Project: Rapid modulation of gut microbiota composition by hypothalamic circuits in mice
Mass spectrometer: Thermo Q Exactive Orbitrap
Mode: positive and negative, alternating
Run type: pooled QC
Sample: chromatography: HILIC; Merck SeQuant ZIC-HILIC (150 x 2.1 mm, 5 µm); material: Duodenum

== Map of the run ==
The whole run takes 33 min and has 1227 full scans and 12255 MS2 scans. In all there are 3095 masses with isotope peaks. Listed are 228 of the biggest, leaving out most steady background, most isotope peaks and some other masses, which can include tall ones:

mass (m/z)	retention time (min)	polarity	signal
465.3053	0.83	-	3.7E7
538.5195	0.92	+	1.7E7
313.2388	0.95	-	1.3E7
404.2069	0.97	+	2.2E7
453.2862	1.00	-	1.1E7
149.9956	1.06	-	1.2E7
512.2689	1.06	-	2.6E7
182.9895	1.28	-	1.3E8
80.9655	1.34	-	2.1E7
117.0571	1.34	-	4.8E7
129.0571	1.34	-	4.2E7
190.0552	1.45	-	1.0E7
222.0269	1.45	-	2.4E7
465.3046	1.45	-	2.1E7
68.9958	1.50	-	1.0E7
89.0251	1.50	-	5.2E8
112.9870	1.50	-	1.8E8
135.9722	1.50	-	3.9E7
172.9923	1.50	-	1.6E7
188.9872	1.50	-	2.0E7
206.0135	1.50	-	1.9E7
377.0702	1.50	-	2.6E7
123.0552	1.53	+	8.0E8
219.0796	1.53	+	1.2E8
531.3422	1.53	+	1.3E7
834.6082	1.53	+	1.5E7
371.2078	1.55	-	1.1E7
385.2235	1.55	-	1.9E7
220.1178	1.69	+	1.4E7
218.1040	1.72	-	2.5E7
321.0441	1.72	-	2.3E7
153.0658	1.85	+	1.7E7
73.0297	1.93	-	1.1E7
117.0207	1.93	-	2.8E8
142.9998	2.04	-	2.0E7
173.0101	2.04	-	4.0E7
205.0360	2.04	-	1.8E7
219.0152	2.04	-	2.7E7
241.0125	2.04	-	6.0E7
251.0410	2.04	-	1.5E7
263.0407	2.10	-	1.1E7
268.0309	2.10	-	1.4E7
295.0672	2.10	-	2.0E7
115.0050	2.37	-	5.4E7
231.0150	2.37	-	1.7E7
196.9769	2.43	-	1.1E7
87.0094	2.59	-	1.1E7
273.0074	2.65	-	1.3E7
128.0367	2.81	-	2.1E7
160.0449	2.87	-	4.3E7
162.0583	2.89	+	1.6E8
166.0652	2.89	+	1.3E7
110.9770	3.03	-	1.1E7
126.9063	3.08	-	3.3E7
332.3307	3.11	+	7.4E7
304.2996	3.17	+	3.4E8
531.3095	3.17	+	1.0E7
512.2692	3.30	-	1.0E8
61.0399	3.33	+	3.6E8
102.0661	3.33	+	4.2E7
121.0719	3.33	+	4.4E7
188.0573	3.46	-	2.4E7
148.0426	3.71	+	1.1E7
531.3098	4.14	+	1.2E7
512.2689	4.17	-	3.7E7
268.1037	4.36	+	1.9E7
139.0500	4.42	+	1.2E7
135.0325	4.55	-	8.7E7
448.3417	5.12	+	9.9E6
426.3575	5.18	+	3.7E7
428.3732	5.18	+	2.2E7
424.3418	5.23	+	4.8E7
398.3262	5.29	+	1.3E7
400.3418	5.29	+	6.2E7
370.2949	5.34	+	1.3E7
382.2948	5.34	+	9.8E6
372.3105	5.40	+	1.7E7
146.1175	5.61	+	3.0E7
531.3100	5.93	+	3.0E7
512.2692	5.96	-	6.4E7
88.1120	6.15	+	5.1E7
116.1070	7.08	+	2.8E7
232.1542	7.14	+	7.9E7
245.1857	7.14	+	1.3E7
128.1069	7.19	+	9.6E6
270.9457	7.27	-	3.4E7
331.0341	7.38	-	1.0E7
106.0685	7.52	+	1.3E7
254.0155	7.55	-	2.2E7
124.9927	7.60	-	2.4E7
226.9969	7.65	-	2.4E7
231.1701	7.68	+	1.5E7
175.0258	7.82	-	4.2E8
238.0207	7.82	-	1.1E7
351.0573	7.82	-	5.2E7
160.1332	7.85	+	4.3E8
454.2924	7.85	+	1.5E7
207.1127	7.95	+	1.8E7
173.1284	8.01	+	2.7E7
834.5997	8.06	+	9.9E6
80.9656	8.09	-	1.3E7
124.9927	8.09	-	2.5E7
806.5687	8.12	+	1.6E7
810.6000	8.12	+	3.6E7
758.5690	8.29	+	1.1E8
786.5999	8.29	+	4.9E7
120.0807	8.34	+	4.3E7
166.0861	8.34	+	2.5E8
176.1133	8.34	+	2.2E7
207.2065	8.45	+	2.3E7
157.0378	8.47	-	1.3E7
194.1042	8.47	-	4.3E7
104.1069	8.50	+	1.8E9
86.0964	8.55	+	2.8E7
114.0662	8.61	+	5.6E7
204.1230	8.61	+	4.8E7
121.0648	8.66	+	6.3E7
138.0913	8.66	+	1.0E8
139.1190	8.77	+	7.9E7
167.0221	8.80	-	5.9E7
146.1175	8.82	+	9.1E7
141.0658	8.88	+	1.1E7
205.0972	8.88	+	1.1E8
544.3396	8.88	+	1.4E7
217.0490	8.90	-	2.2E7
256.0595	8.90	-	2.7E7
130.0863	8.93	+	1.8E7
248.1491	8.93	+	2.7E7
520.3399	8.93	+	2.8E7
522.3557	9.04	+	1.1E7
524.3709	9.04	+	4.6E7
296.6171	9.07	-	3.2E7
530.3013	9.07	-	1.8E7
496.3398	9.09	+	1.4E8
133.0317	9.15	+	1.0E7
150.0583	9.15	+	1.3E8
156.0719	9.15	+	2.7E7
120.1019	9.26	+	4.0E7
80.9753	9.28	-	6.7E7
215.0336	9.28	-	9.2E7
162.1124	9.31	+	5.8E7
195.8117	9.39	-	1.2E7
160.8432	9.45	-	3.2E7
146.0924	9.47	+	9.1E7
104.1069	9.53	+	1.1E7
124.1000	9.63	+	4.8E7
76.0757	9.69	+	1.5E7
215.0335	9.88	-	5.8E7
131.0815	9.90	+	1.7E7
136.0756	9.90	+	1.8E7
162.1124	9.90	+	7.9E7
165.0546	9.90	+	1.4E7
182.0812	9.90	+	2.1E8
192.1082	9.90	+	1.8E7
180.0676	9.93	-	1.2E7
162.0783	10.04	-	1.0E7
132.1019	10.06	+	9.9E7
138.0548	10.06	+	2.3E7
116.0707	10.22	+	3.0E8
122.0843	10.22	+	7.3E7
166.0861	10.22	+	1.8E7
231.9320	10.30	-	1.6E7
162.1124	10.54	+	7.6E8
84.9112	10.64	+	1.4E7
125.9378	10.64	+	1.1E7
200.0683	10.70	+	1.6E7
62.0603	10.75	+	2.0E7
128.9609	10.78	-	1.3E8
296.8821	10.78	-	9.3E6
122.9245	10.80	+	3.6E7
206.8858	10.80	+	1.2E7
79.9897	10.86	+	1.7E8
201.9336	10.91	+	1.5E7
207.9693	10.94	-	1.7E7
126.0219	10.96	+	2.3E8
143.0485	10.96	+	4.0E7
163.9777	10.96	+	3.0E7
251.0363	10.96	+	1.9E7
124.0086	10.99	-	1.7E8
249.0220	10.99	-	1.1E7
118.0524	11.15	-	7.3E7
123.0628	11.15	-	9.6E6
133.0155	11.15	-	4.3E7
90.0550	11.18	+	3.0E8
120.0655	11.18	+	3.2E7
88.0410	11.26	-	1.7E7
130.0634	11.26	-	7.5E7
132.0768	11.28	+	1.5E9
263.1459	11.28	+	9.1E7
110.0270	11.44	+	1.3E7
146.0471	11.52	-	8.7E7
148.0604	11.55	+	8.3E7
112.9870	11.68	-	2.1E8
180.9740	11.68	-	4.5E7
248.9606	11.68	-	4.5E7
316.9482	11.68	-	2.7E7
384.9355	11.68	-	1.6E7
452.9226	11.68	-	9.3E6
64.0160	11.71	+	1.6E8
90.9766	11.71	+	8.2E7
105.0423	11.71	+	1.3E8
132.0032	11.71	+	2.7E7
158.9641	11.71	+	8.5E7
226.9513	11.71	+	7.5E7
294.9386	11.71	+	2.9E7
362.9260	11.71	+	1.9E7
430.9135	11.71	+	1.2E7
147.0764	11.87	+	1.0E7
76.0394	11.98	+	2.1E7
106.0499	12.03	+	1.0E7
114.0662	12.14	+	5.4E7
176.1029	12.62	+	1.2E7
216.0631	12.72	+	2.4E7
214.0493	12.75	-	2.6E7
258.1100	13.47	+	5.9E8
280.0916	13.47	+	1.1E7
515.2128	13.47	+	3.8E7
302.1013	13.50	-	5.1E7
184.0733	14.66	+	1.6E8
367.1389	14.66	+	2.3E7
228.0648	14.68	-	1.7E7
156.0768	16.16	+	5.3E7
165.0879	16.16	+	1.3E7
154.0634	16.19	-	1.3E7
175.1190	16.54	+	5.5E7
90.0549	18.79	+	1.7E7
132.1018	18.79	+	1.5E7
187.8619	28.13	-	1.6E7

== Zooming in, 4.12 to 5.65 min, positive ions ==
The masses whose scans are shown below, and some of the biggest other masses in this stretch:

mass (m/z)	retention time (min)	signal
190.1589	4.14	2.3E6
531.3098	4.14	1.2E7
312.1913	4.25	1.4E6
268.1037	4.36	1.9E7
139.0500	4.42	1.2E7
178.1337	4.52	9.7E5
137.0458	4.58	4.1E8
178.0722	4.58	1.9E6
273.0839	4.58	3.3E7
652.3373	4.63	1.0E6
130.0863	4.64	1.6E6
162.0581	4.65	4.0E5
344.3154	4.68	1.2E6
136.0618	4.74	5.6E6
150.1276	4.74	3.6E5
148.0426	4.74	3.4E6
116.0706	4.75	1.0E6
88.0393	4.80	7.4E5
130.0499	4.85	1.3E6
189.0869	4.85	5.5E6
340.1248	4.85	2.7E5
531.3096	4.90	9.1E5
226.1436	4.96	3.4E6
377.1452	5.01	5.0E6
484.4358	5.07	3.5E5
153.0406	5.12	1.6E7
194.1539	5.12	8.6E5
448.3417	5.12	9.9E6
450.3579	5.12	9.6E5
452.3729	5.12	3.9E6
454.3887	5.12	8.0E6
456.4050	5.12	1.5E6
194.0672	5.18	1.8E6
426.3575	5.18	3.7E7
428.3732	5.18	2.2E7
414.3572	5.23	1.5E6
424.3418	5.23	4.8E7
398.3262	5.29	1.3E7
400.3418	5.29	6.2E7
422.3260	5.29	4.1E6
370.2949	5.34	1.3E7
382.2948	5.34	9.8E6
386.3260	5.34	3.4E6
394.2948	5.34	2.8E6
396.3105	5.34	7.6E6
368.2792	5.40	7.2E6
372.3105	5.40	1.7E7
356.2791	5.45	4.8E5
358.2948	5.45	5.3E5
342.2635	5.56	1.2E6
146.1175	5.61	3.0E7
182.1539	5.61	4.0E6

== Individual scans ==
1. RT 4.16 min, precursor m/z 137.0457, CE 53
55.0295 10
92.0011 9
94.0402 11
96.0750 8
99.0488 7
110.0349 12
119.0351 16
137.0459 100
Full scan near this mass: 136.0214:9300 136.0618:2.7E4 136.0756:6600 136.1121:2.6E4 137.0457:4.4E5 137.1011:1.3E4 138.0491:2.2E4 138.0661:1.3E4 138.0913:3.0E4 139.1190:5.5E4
C5H5N4O+; most likely C5H4N4O as [M+H]+. No structure assigned.
Candidates for C5H4N4O [M+H]+, with the chance of each: Hypoxanthine, Oc1ncnc2nc[nH]c12, p=47%; Allopurinol, Oc1ncnc2n[nH]cc12, p=6%; 6,9-dihydropurin-8-one, O=C1N=C2CN=CN=C2N1, p=3%; something else, p=44%

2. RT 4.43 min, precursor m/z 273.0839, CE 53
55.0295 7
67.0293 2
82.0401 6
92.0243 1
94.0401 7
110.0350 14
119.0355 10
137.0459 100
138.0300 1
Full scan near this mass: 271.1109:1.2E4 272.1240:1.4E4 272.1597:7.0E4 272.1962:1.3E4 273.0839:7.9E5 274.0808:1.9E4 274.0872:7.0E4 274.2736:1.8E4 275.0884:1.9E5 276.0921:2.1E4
This mass peaks at the same time as that of scan 1, and the two masses fit one molecule, C5H4N4O, as [M+H]+ there and [2M+H]+ here. The ion is then C10H9N8O2+.

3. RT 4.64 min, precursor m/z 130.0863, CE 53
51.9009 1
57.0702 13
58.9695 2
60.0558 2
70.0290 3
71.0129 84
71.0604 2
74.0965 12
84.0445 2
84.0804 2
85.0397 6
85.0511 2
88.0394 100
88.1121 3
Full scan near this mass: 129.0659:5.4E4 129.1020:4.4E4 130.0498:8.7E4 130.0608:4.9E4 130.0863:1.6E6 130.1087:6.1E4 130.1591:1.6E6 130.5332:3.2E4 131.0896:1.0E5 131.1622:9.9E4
C6H12NO2+; most likely C6H11NO2 as [M+H]+. No structure assigned.
Candidates for C6H11NO2 [M+H]+, with the chance of each: CC(C)NC(=O)C=CO (in silico), p=9%; 3-propoxyprop-2-enamide, CCCOC=CC(N)=O, p=3%; 3-hydroxy-N-propylprop-2-enamide, CCCNC(=O)C=CO, p=3%; something else, p=85%

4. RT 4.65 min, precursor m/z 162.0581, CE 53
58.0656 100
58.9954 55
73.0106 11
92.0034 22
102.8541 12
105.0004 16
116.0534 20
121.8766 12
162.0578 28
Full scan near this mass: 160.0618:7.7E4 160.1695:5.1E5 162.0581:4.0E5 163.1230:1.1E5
C6H12NO2S+; most likely C6H11NO2S as [M+H]+. No structure assigned. Likely class: Carboxylic acids and derivatives.
Candidates for C6H11NO2S [M+H]+, with the chance of each: CC1(C)NC(C(=O)O)CS1, p=29%; 2-ethyl-1,3-thiazolidine-4-carboxylic acid, CCC1NC(C(=O)O)CS1, p=24%; 6-methylthiomorpholine-3-carboxylic acid, CC1CNC(C(=O)O)CS1, p=4%; something else, p=43%

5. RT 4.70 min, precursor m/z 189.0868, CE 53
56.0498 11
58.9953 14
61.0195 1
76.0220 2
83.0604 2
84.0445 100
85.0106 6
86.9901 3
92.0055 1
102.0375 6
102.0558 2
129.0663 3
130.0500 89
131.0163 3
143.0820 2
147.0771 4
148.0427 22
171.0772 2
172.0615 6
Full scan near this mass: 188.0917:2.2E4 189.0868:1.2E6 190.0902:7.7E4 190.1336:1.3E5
Putatively Aceglutamide (C7H12N2O4, [M+H]+): CC(O)=NC(CCC(=N)O)C(=O)O

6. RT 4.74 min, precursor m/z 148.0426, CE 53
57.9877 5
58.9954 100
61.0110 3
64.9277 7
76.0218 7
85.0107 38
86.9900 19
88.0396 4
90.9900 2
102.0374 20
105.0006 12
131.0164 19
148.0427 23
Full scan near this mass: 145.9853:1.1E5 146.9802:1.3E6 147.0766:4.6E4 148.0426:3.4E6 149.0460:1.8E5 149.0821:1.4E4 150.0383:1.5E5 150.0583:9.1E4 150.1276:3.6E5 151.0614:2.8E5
The ion is C5H10NO2S+. Likely class: Carboxylic acids and derivatives.

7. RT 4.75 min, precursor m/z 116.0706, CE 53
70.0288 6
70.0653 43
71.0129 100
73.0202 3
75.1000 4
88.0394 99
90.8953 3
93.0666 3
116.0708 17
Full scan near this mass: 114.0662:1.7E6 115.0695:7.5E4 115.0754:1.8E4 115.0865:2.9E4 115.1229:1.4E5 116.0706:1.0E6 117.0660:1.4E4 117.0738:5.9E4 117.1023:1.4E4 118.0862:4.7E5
C5H10NO2+; most likely C5H9NO2 as [M+H]+. No structure assigned.

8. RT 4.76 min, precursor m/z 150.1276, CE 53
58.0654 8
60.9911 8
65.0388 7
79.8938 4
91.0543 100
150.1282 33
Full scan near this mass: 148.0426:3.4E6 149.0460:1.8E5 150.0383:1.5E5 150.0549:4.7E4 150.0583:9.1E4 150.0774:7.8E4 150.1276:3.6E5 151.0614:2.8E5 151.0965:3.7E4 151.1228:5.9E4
The ion is C10H16N+. Likely class: Benzene and substituted derivatives.

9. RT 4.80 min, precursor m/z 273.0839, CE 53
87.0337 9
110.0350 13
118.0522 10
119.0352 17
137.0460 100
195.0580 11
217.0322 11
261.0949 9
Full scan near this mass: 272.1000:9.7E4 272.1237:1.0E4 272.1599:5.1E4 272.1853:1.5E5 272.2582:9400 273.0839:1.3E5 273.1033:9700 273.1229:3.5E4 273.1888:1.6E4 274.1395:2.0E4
This mass peaks at the same time as that of scan 1, and together they fit one molecule, C5H4N4O, as [M+H]+ there and [2M+H]+ here. So this ion is probably C10H9N8O2+.

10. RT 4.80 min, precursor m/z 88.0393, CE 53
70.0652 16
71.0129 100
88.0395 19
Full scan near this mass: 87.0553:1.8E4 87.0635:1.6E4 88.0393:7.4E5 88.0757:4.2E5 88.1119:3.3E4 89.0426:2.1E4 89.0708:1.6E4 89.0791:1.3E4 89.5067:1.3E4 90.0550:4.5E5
The ion is C3H6NO2+.

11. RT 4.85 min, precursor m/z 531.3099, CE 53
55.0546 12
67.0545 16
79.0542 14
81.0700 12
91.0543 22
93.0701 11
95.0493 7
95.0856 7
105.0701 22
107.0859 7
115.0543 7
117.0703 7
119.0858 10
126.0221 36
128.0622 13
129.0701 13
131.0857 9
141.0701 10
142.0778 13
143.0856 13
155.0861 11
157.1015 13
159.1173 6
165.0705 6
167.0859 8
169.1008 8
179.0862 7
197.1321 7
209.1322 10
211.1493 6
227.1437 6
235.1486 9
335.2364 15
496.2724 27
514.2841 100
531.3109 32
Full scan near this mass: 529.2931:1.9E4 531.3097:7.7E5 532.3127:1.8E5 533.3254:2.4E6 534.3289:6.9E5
Tentative composition C26H47N2O7S+. This ion alone may not settle the call.

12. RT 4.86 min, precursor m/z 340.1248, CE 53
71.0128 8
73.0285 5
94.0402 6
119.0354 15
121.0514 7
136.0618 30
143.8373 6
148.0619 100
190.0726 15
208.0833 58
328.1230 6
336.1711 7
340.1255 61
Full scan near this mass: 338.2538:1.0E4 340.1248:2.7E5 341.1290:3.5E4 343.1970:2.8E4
C13H18N5O6+; most likely C13H17N5O6 as [M+H]+. No structure assigned.
Candidates for C13H17N5O6 [M+H]+, with the chance of each: O=C(O)CCNc1ncnc2c1ncn2C1OC(CO)C(O)C1O (in silico), p=19%; something else, p=81%

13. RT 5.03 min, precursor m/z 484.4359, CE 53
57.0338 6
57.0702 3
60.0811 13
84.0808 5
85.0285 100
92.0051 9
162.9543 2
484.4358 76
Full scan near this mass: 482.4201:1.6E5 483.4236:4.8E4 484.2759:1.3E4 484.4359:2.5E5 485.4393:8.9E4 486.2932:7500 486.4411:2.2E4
The ion is C29H58NO4+. Likely class: Fatty Acyls.

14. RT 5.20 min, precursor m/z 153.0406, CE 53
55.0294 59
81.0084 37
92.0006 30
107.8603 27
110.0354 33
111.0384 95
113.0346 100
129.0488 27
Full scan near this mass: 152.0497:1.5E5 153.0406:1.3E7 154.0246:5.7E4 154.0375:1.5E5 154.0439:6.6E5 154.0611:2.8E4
The ion is C5H5N4O2+.

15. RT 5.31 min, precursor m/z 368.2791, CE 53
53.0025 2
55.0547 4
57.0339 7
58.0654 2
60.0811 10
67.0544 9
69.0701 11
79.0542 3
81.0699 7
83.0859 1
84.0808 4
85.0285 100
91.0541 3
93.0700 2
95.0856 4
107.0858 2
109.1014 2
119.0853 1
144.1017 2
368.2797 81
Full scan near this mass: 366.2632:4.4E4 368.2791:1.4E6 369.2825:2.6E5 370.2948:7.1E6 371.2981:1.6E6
The ion is C21H38NO4+. Likely class: Fatty Acyls.

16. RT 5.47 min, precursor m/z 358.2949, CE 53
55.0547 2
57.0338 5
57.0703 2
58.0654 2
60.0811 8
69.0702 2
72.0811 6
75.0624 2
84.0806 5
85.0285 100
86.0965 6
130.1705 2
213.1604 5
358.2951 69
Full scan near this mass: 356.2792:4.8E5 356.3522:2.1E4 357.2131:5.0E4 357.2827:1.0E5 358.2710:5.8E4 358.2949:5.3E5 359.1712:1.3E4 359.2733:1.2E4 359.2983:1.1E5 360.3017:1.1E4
The ion is C20H40NO4+. Likely class: Fatty Acyls.

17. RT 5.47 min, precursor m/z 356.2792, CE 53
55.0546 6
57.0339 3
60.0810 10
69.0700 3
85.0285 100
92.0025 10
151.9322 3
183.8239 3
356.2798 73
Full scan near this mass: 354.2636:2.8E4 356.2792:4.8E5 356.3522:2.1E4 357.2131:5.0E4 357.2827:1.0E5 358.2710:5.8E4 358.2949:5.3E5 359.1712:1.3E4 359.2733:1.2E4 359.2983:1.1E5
The ion is C20H38NO4+. Likely class: Fatty Acyls.

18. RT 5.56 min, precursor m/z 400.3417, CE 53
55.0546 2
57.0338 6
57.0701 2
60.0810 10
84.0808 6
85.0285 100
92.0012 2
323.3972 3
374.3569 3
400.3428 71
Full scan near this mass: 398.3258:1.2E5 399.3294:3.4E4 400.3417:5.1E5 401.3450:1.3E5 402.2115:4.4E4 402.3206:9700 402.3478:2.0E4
The ion is C23H46NO4+. Likely class: Fatty Acyls.

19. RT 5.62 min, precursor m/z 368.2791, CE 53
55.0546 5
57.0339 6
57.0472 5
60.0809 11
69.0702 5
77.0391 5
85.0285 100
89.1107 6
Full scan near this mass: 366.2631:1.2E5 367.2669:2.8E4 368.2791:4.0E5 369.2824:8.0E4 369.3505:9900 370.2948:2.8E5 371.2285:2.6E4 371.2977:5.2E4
The ion is C21H38NO4+.

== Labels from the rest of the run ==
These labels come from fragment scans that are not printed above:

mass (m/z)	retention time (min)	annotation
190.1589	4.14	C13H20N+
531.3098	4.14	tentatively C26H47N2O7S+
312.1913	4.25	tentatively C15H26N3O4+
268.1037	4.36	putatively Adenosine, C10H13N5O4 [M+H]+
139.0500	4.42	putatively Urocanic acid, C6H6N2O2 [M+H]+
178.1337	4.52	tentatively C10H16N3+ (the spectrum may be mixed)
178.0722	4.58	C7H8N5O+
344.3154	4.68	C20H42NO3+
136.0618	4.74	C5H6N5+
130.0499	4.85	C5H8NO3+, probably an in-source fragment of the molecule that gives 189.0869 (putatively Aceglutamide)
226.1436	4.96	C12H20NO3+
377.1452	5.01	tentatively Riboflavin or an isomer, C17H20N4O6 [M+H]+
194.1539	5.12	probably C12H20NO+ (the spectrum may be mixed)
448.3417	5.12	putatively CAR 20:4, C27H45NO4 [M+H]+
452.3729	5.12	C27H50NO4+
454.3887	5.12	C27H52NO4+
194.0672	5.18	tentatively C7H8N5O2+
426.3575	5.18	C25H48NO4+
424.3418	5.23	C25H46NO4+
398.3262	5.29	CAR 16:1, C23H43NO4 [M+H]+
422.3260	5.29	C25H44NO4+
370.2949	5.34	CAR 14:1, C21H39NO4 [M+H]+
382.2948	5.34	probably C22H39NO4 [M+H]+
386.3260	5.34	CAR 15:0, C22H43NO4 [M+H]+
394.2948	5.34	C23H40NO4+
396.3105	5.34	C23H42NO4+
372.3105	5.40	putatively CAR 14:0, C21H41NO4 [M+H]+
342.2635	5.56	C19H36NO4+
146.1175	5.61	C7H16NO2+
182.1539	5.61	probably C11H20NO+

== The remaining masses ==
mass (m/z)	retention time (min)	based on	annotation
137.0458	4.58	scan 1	probably C5H4N4O [M+H]+
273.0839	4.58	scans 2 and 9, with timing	probably [2M+H]+ of the molecule that gives 137.0458 (C5H4N4O)
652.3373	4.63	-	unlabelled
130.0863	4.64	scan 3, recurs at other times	probably C6H11NO2 [M+H]+ (perhaps background, or a peak's tail)
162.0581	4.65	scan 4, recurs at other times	probably C6H11NO2S [M+H]+ (perhaps background, or a peak's tail)
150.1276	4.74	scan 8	C10H16N+
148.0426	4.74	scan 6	C5H10NO2S+
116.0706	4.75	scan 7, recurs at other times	probably C5H9NO2 [M+H]+ (perhaps background, or a peak's tail)
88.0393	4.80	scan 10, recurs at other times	C3H6NO2+ (perhaps background, or a peak's tail)
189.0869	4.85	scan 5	putatively Aceglutamide, C7H12N2O4 [M+H]+
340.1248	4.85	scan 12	probably C13H17N5O6 [M+H]+
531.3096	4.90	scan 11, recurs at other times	tentatively C26H47N2O7S+ (perhaps background, or a peak's tail)
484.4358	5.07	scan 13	C29H58NO4+
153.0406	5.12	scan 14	C5H5N4O2+
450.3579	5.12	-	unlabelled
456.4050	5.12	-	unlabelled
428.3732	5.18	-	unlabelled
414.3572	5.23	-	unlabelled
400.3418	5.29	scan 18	C23H46NO4+
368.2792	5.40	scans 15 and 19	C21H38NO4+
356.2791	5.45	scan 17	C20H38NO4+
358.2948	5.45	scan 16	C20H40NO4+

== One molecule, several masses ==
- At 4.58 min, 2 masses probably come from one molecule, C5H4N4O: 137.0458 [M+H]+ and 273.0839 [2M+H]+.
- At 4.85 min, 2 masses probably come from one molecule, putatively Aceglutamide (C7H12N2O4): 189.0869 [M+H]+ and 130.0499 fragment.